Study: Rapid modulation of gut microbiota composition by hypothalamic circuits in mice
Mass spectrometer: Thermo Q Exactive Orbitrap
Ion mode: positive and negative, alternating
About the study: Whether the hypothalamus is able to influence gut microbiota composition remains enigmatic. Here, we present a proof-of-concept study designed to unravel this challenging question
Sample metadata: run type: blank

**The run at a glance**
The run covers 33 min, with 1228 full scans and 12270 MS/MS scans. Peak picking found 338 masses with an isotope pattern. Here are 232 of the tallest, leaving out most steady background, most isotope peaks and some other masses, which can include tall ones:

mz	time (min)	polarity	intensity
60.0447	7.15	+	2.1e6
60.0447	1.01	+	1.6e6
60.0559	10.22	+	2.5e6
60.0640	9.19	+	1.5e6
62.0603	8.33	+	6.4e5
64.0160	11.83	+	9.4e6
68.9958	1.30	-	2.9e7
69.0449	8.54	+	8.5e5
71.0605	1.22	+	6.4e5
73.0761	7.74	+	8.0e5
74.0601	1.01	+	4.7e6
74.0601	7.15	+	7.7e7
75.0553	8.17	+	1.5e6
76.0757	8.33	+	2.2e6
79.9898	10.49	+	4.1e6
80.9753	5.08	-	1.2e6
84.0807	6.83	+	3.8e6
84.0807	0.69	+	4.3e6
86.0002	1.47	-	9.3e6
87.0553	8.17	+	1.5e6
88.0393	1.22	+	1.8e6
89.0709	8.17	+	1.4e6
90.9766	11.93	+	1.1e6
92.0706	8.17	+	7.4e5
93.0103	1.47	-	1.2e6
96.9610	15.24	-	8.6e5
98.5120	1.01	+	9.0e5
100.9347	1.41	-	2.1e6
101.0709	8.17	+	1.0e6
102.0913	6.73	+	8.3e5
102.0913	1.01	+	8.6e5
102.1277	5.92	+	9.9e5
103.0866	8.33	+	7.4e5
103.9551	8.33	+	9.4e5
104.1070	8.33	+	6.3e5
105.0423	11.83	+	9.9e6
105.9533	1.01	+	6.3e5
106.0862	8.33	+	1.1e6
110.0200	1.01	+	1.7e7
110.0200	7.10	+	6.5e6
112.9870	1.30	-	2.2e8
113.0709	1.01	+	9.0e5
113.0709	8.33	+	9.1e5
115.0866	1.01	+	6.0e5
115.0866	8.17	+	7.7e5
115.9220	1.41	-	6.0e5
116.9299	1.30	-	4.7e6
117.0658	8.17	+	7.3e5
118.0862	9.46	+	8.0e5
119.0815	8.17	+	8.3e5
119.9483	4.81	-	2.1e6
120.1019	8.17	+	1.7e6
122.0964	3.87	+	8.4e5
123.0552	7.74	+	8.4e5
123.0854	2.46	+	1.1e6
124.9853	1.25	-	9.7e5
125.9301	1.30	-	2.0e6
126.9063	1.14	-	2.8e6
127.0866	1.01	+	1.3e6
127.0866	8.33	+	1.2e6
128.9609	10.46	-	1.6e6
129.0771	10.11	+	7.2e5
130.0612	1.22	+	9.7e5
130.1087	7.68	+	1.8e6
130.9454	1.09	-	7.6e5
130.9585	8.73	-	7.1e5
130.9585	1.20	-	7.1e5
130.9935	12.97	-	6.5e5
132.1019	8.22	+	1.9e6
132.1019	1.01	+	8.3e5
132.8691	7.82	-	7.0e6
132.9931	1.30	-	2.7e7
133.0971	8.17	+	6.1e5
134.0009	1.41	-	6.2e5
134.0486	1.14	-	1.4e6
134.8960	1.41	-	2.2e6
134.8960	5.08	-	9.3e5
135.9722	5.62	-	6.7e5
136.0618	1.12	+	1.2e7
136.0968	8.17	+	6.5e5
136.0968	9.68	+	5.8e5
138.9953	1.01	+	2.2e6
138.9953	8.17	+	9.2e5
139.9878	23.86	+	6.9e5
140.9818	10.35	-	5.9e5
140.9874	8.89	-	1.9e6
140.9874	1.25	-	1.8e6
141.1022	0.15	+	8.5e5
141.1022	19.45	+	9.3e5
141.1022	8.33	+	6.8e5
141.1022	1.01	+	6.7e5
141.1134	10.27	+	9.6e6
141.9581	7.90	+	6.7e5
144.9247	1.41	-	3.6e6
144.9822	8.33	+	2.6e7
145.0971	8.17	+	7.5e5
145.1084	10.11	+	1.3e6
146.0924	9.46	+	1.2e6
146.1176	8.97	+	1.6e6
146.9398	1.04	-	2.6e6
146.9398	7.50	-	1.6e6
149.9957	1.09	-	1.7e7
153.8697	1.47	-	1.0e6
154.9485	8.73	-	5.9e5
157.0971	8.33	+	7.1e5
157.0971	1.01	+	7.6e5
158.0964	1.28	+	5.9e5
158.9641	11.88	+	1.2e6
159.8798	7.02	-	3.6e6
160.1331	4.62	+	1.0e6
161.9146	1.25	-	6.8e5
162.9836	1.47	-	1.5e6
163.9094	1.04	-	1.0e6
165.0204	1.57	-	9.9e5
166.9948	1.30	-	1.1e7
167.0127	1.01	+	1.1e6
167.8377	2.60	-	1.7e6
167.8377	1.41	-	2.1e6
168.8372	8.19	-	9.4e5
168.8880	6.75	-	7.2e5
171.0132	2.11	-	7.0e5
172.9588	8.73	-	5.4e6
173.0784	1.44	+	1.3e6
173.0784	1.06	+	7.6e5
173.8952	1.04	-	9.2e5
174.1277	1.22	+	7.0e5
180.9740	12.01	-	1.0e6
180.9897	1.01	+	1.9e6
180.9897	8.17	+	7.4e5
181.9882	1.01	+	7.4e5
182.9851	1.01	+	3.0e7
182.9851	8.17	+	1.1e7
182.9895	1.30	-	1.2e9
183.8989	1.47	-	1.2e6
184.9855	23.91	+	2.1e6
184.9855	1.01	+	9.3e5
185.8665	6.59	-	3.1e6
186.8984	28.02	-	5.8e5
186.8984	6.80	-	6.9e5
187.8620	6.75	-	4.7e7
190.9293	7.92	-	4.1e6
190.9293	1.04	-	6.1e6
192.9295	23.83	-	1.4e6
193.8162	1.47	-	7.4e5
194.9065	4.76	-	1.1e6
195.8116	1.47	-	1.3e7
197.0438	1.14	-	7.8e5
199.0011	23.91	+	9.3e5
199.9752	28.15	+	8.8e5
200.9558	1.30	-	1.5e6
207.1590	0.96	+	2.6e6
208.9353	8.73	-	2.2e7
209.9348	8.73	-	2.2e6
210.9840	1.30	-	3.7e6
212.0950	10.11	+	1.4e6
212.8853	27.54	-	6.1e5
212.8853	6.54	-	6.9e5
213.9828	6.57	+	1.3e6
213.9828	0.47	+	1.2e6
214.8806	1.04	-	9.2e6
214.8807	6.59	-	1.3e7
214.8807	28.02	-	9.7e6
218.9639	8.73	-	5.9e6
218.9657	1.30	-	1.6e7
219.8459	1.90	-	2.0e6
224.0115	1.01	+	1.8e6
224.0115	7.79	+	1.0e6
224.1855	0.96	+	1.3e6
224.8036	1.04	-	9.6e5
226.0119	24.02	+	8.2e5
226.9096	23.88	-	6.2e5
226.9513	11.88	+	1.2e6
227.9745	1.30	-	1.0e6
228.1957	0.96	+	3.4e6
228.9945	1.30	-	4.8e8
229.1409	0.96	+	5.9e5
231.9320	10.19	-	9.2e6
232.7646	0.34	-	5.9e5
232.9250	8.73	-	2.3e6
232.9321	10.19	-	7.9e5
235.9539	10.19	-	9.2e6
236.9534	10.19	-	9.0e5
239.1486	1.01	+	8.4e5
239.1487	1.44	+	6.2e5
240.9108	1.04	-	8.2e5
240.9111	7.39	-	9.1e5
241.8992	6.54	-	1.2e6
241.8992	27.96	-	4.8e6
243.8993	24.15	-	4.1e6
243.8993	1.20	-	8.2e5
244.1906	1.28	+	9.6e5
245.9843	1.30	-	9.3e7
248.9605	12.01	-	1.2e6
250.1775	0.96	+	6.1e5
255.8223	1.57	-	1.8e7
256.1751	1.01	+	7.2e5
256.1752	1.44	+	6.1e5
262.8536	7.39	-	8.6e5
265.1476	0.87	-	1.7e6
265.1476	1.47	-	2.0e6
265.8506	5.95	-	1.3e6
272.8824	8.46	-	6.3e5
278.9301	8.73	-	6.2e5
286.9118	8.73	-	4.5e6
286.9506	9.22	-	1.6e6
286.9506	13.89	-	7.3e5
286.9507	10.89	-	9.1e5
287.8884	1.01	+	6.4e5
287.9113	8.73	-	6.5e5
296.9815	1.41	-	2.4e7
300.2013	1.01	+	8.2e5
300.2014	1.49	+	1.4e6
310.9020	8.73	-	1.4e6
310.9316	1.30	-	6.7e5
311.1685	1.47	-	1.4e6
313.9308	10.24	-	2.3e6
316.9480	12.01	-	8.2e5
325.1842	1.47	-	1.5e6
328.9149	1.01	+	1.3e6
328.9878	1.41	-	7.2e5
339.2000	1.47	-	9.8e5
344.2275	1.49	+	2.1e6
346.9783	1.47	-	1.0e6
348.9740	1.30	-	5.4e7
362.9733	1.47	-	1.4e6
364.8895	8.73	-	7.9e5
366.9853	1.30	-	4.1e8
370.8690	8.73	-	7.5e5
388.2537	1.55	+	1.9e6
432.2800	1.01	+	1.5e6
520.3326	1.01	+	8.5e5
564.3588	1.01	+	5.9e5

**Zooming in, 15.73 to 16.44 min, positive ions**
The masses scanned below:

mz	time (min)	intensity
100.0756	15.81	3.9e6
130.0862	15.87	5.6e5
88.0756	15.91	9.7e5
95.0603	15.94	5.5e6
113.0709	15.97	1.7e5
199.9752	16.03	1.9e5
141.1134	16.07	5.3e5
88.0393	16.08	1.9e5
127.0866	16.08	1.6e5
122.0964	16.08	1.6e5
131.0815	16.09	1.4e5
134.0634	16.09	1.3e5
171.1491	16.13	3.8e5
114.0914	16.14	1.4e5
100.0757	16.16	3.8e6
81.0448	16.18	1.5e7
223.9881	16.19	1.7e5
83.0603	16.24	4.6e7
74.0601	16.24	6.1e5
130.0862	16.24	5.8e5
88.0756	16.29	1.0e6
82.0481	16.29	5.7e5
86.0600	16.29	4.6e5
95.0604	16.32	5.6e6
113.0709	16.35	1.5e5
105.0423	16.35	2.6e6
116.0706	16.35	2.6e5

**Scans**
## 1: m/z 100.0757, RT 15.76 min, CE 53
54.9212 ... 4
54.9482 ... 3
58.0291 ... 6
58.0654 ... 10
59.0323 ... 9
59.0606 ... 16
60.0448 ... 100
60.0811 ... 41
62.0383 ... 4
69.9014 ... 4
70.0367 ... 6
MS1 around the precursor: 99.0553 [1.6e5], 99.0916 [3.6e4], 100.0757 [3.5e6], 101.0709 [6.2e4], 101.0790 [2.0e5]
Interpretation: Ion formula C5H10NO+; adduct and structure open.
Peak formulas, by exact mass:
58.0291: C2H4NO+
58.0654: C3H8N+
60.0448: C2H6NO+

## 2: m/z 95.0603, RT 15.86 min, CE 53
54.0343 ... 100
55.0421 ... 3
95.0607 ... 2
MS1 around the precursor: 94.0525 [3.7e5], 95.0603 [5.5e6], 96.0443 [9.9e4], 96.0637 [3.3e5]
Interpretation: Ion formula C5H7N2+; adduct and structure open.
Peak formulas, by exact mass:
54.0343: C3H4N+
95.0607: C5H7N2+ precursor

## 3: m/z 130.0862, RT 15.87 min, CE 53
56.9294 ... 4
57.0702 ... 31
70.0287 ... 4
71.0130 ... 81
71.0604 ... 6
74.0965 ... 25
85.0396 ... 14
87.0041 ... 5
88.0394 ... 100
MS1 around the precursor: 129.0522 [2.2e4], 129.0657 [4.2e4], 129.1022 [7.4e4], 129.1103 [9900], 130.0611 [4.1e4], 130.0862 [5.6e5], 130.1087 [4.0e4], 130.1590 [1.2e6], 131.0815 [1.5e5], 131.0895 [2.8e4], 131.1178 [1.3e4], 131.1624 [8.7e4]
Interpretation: Ion C6H12NO2+, likely [M+H]+ of C6H11NO2; structure open.
Peak formulas, by exact mass:
57.0702: C4H9+
70.0287: C3H4NO+
71.0130: C3H3O2+
74.0965: C4H12N+
88.0394: C3H6NO2+
Possible structures for C6H11NO2 [M+H]+ (probability):
CC(C)NC(=O)C=CO (in silico) (9%)
3-propoxyprop-2-enamide, CCCOC=CC(N)=O (3%)
3-hydroxy-N-propylprop-2-enamide, CCCNC(=O)C=CO (3%)
something else (85%)

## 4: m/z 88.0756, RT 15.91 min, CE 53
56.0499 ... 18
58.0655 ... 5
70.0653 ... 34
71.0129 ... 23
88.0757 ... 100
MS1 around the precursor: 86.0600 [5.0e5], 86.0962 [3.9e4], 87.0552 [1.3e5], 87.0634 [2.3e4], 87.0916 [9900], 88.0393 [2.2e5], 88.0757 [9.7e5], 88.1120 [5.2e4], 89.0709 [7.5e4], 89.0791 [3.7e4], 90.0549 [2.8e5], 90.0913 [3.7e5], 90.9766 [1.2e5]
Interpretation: Ion C4H10NO+, likely [M+H]+ of C4H9NO; structure open.
Peak formulas, by exact mass:
56.0499: C3H6N+
58.0655: C3H8N+
70.0653: C4H8N+
88.0757: C4H10NO+ precursor
Possible structures for C4H9NO [M+H]+ (probability):
2-(1-Aziridinyl)ethanol, OCCN1CC1 (29%)
Morpholine, C1COCCN1 (9%)
N-butan-2-ylidenehydroxylamine, CCC(C)=NO (8%)
butanal oxime, CCCC=NO (8%)
something else (46%)

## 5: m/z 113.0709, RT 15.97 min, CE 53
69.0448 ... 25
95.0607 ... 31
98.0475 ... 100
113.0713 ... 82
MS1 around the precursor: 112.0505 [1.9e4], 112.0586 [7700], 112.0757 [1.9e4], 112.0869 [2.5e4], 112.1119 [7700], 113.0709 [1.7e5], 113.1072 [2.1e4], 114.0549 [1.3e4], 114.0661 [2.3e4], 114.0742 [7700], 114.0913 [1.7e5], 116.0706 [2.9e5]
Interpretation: Ion formula C5H9N2O+; adduct and structure open.
Peak formulas, by exact mass:
69.0448: C3H5N2+
95.0607: C5H7N2+
113.0713: C5H9N2O+ precursor

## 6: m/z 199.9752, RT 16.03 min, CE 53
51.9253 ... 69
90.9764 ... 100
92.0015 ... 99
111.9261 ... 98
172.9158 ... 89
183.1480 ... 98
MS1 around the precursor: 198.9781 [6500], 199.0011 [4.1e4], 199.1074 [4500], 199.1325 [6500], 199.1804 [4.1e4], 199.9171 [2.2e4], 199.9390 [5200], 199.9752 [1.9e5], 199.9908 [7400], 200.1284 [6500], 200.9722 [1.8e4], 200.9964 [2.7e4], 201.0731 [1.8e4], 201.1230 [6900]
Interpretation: Reads as inorganic or metal-containing ion.

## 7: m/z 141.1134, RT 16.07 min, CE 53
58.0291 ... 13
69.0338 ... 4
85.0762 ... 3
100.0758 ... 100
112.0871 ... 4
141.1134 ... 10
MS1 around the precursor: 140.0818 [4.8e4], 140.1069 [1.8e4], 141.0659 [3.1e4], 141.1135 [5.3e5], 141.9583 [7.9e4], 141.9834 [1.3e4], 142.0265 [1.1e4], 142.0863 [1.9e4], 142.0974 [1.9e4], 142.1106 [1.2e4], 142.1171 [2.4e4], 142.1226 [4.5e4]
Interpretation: Ion formula C6H13N4+; adduct and structure open.

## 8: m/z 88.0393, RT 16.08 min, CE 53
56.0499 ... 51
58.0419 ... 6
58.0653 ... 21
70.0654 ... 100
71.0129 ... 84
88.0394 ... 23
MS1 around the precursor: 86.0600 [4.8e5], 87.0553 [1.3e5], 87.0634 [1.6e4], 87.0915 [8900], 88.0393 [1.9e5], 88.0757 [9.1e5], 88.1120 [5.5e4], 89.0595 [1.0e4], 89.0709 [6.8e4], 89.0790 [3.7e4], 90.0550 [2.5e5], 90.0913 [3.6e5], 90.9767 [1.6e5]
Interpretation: Ion formula C3H6NO2+; adduct and structure open. The spectrum may be mixed.

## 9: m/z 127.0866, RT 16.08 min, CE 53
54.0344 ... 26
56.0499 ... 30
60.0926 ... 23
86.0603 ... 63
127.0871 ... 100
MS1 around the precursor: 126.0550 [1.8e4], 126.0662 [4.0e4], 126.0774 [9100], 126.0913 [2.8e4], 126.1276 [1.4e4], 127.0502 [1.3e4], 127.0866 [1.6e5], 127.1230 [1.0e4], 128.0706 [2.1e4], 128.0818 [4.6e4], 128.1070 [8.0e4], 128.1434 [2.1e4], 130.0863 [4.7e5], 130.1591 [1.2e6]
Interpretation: Ion formula C6H11N2O+; adduct and structure open.
Peak formulas, by exact mass:
54.0344: C3H4N+
56.0499: C3H6N+
86.0603: C4H8NO+
127.0871: C6H11N2O+ precursor

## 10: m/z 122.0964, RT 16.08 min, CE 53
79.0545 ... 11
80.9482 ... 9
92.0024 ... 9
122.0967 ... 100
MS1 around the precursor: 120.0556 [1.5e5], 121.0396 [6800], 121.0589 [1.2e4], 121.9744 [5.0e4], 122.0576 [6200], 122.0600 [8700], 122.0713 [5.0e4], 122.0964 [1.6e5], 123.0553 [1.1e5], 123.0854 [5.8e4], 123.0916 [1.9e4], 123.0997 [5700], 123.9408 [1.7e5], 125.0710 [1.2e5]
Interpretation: Best ion formula, uncertain: C8H12N+.

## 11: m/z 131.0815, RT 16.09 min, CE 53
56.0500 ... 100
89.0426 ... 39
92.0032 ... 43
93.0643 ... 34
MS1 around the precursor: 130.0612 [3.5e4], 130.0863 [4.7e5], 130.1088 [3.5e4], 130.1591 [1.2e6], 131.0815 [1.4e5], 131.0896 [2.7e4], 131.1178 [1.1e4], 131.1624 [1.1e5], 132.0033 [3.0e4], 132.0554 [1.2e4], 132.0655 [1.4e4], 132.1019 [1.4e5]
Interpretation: Ion C5H11N2O2+, likely [M+H]+ of C5H10N2O2; structure open. The spectrum may be mixed.

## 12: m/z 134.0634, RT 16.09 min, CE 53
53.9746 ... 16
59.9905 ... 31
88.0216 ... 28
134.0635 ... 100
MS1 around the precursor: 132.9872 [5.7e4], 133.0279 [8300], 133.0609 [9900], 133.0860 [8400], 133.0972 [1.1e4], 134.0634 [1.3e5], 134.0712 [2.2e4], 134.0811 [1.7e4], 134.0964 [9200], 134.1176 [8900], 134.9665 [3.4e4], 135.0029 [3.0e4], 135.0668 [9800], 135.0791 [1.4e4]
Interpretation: Ion C5H12NOS+, likely [M+H]+ of C5H11NOS; structure open.
Peak formulas, by exact mass:
59.9905: CH2NS+
88.0216: C3H6NS+
134.0635: C5H12NOS+ precursor
Possible structures for C5H11NOS [M+H]+ (probability):
O-ethyl N-ethylcarbamothioate, CCNC(=S)OCC (26%)
something else (74%)

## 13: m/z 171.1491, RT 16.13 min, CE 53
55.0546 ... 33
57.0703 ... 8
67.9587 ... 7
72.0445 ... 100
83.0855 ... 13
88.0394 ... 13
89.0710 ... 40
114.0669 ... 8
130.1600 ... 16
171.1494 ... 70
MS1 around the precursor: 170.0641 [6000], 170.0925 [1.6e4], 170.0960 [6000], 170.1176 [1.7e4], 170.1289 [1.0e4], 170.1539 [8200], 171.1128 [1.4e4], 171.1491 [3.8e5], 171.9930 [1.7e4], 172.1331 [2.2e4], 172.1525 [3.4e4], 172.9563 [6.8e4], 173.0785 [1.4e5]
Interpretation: Ion C9H19N2O+, likely [M+H]+ of C9H18N2O; structure open.
Peak formulas, by exact mass:
55.0546: C4H7+
57.0703: C4H9+
72.0445: C3H6NO+
83.0855: C6H11+
89.0710: C3H9N2O+
171.1494: C9H19N2O+ precursor
Possible structures for C9H18N2O [M+H]+ (probability):
3-Cyclohexyl-1,1-dimethylurea, CN(C)C(=O)NC1CCCCC1 (44%)
something else (56%)

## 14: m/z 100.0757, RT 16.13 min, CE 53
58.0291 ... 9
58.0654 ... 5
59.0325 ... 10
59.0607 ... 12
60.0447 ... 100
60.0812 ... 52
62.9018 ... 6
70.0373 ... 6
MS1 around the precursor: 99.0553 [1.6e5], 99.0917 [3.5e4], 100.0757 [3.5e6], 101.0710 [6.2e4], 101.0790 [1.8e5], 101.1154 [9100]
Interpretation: Ion formula C5H10NO+; adduct and structure open.
Peak formulas, by exact mass:
58.0291: C2H4NO+
58.0654: C3H8N+
60.0447: C2H6NO+

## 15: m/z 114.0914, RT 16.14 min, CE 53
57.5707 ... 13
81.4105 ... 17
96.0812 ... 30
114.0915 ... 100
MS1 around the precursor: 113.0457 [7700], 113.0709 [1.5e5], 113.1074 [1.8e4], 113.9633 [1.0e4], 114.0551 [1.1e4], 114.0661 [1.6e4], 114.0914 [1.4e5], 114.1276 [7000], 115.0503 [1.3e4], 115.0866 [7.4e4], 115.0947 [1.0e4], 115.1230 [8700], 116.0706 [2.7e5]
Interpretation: Ion formula C6H12NO+; adduct and structure open. Another ion of the same compound would help confirm this.
Peak formulas, by exact mass:
96.0812: C6H10N+
114.0915: C6H12NO+ precursor

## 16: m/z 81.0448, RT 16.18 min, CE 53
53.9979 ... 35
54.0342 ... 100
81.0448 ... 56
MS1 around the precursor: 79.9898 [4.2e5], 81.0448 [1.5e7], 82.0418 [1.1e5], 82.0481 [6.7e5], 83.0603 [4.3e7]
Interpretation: Ion C4H5N2+, likely [M+H]+ of C4H4N2; structure open.
Peak formulas, by exact mass:
54.0342: C3H4N+
81.0448: C4H5N2+ precursor
Possible structures for C4H4N2 [M+H]+ (probability):
Pyrimidine, c1cncnc1 (29%)
Pyridazine, c1ccnnc1 (7%)
Pyrazine, c1cnccn1 (7%)
something else (57%)

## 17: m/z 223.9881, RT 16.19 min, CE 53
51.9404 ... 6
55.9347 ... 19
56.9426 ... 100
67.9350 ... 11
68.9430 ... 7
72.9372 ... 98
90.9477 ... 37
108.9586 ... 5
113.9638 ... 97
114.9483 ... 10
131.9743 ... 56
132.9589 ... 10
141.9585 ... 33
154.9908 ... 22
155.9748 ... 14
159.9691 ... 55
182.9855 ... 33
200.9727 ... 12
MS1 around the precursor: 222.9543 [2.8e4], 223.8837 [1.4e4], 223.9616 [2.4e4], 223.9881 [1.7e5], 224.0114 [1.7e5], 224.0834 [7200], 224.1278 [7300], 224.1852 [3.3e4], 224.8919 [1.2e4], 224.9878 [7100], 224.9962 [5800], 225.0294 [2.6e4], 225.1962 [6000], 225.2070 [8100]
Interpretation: Reads as inorganic or metal-containing ion. The spectrum may be mixed.

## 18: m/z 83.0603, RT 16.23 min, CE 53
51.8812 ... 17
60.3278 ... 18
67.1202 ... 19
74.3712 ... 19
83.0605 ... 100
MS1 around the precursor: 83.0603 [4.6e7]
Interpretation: Ion formula C4H7N2+; adduct and structure open. A better scan would help confirm this.

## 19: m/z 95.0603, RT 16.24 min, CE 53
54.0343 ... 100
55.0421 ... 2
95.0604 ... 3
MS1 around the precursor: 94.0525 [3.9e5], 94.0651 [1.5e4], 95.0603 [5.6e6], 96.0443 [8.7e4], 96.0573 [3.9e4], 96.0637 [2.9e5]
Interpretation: Ion formula C5H7N2+; adduct and structure open.
Peak formulas, by exact mass:
54.0343: C3H4N+
95.0604: C5H7N2+ precursor

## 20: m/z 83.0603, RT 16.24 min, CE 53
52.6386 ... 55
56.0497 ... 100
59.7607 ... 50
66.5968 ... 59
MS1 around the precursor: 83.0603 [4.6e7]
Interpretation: Ion formula C4H7N2+; adduct and structure open. A better scan would help confirm this. Much of the strong signal is not assigned to this ion.

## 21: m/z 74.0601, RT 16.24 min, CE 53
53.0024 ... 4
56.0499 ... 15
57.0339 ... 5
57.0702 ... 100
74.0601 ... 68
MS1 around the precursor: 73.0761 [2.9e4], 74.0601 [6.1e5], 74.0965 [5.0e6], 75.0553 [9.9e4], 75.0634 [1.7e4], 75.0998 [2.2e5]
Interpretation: Ion C3H8NO+, likely [M+H]+ of C3H7NO; structure open. The spectrum may be mixed.

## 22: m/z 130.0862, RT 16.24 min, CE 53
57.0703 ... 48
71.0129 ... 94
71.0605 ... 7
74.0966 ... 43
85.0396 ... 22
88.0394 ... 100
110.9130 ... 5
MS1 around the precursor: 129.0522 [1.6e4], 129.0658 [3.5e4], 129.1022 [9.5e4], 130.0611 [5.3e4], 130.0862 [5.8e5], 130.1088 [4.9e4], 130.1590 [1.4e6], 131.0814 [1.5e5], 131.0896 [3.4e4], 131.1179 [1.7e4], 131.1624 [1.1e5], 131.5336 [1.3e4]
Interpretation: Ion C6H12NO2+, likely [M+H]+ of C6H11NO2; structure open.
Peak formulas, by exact mass:
57.0703: C4H9+
71.0129: C3H3O2+
74.0966: C4H12N+
88.0394: C3H6NO2+
Possible structures for C6H11NO2 [M+H]+ (probability):
CC(C)NC(=O)C=CO (in silico) (9%)
3-propoxyprop-2-enamide, CCCOC=CC(N)=O (3%)
3-hydroxy-N-propylprop-2-enamide, CCCNC(=O)C=CO (3%)
something else (85%)

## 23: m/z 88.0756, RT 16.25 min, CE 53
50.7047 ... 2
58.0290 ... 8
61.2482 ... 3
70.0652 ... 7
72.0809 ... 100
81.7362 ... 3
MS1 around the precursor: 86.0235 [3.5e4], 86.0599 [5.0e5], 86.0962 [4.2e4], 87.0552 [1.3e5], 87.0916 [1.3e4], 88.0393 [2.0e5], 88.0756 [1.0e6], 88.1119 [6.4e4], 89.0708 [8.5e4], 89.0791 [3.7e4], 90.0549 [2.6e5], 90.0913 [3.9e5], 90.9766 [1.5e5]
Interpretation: Ion formula C4H10NO+; adduct and structure open.

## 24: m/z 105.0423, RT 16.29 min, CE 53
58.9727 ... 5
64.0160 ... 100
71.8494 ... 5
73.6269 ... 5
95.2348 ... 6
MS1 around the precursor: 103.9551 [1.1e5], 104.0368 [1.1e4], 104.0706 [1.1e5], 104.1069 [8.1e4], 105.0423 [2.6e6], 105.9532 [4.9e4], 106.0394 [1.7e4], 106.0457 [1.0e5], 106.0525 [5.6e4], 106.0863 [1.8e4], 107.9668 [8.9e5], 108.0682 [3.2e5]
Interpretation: Ion formula C4H6N2Na+; adduct and structure open. Another ion of the same compound would help confirm this.
Peak formulas, by exact mass:
64.0160: C2H3NNa+

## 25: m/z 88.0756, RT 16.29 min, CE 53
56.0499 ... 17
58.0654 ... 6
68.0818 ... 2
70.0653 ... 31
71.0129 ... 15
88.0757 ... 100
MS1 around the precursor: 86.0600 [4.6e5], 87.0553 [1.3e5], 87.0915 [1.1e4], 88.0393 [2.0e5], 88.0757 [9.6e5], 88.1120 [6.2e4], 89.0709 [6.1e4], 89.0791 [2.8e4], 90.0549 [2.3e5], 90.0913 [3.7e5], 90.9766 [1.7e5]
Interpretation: Ion C4H10NO+, likely [M+H]+ of C4H9NO; structure open.
Peak formulas, by exact mass:
56.0499: C3H6N+
58.0654: C3H8N+
70.0653: C4H8N+
88.0757: C4H10NO+ precursor
Possible structures for C4H9NO [M+H]+ (probability):
2-(1-Aziridinyl)ethanol, OCCN1CC1 (9%)
butanal oxime, CCCC=NO (3%)
N-propylformamide, CCCNC=O (3%)
something else (85%)

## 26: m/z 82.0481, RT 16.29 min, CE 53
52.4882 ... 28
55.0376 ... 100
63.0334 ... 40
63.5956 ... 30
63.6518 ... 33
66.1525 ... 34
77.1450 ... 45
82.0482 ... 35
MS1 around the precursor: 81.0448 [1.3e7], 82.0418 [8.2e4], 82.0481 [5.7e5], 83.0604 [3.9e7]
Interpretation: Ion formula C4H5N2+; adduct and structure open. The selected precursor is its M+1 isotope peak.

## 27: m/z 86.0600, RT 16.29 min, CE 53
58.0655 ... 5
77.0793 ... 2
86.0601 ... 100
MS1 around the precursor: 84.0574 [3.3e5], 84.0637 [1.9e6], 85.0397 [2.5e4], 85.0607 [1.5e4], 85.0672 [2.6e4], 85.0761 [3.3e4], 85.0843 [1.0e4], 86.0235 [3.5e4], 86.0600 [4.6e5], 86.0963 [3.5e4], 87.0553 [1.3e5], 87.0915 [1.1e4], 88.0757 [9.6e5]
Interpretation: Ion formula C4H8NO+; adduct and structure open. A better scan would help confirm this.
Peak formulas, by exact mass:
58.0655: C3H8N+
86.0601: C4H8NO+ precursor
Possible structures for C4H7NO [M+H]+ (probability):
2-(methylamino)cyclopropan-1-one, CNC1CC1=O (16%)
1,3-dimethylaziridin-2-one, CC1C(=O)N1C (13%)
2-methyl-2H-oxet-3-amine, CC1OC=C1N (6%)
something else (65%)

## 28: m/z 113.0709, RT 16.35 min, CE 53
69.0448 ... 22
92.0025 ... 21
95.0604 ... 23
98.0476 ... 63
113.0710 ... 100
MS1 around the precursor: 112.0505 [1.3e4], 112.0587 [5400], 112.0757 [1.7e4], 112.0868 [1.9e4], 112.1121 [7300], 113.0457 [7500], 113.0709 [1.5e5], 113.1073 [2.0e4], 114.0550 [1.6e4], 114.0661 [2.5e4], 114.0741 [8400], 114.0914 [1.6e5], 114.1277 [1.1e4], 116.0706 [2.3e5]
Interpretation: Ion formula C5H9N2O+; adduct and structure open.
Peak formulas, by exact mass:
69.0448: C3H5N2+
95.0604: C5H7N2+
113.0710: C5H9N2O+ precursor

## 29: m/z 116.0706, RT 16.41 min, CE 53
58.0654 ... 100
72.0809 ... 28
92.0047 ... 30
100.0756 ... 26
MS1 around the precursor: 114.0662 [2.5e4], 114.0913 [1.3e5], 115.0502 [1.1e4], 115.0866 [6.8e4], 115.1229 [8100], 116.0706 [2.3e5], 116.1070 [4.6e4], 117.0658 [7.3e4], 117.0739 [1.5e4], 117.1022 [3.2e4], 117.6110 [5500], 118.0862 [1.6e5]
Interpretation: Ion formula C5H10NO2+; adduct and structure open.
Peak formulas, by exact mass:
58.0654: C3H8N+
72.0809: C4H10N+
Possible structures for C5H10NO2 [M]+ (probability):
C[N+](C)(C)C(=O)C=O (in silico) (8%)
C[N+](C)(C)C1OC1=O (in silico) (3%)
something else (89%)

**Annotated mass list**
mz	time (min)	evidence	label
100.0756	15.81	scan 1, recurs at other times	C5H10NO+ (perhaps background, or a peak's tail)
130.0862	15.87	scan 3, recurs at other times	probably C6H11NO2 [M+H]+ (perhaps background, or a peak's tail)
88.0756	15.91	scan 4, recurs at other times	probably C4H9NO [M+H]+ (perhaps background, or a peak's tail)
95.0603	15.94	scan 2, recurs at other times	C5H7N2+ (perhaps background, or a peak's tail)
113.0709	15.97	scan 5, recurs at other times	C5H9N2O+ (perhaps background, or a peak's tail)
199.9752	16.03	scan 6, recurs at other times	probably an inorganic or metal-containing ion (perhaps background, or a peak's tail)
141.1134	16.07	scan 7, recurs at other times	probably C6H13N4+ (perhaps background, or a peak's tail)
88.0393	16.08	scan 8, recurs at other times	probably C3H6NO2+ (the spectrum may be mixed) (perhaps background, or a peak's tail)
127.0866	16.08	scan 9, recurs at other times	C6H11N2O+ (perhaps background, or a peak's tail)
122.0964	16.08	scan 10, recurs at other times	tentatively C8H12N+ (perhaps background, or a peak's tail)
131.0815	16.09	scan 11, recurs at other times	probably C5H10N2O2 [M+H]+ (the spectrum may be mixed) (perhaps background, or a peak's tail)
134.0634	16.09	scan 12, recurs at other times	probably C5H11NOS [M+H]+ (perhaps background, or a peak's tail)
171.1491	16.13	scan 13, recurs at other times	probably C9H18N2O [M+H]+ (perhaps background, or a peak's tail)
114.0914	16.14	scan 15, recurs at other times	probably C6H12NO+ (perhaps background, or a peak's tail)
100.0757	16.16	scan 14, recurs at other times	C5H10NO+ (perhaps background, or a peak's tail)
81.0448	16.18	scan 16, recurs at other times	probably C4H4N2 [M+H]+ (perhaps background, or a peak's tail)
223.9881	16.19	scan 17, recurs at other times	probably an inorganic or metal-containing ion (perhaps background, or a peak's tail)
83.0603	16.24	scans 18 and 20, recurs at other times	probably C4H7N2+ (perhaps background, or a peak's tail)
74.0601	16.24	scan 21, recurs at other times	probably C3H7NO [M+H]+ (the spectrum may be mixed) (perhaps background, or a peak's tail)
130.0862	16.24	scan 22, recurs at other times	probably C6H11NO2 [M+H]+ (perhaps background, or a peak's tail)
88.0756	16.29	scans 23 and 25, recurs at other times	probably C4H9NO [M+H]+ (perhaps background, or a peak's tail)
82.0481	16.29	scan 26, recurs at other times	perhaps an isotope peak of C4H5N2+ (perhaps background, or a peak's tail)
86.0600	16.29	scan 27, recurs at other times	probably C4H8NO+ (perhaps background, or a peak's tail)
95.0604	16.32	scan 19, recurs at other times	C5H7N2+ (perhaps background, or a peak's tail)
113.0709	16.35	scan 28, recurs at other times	C5H9N2O+ (perhaps background, or a peak's tail)
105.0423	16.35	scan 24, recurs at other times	probably C4H6N2Na+ (perhaps background, or a peak's tail)
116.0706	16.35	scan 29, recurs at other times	C5H10NO2+ (perhaps background, or a peak's tail)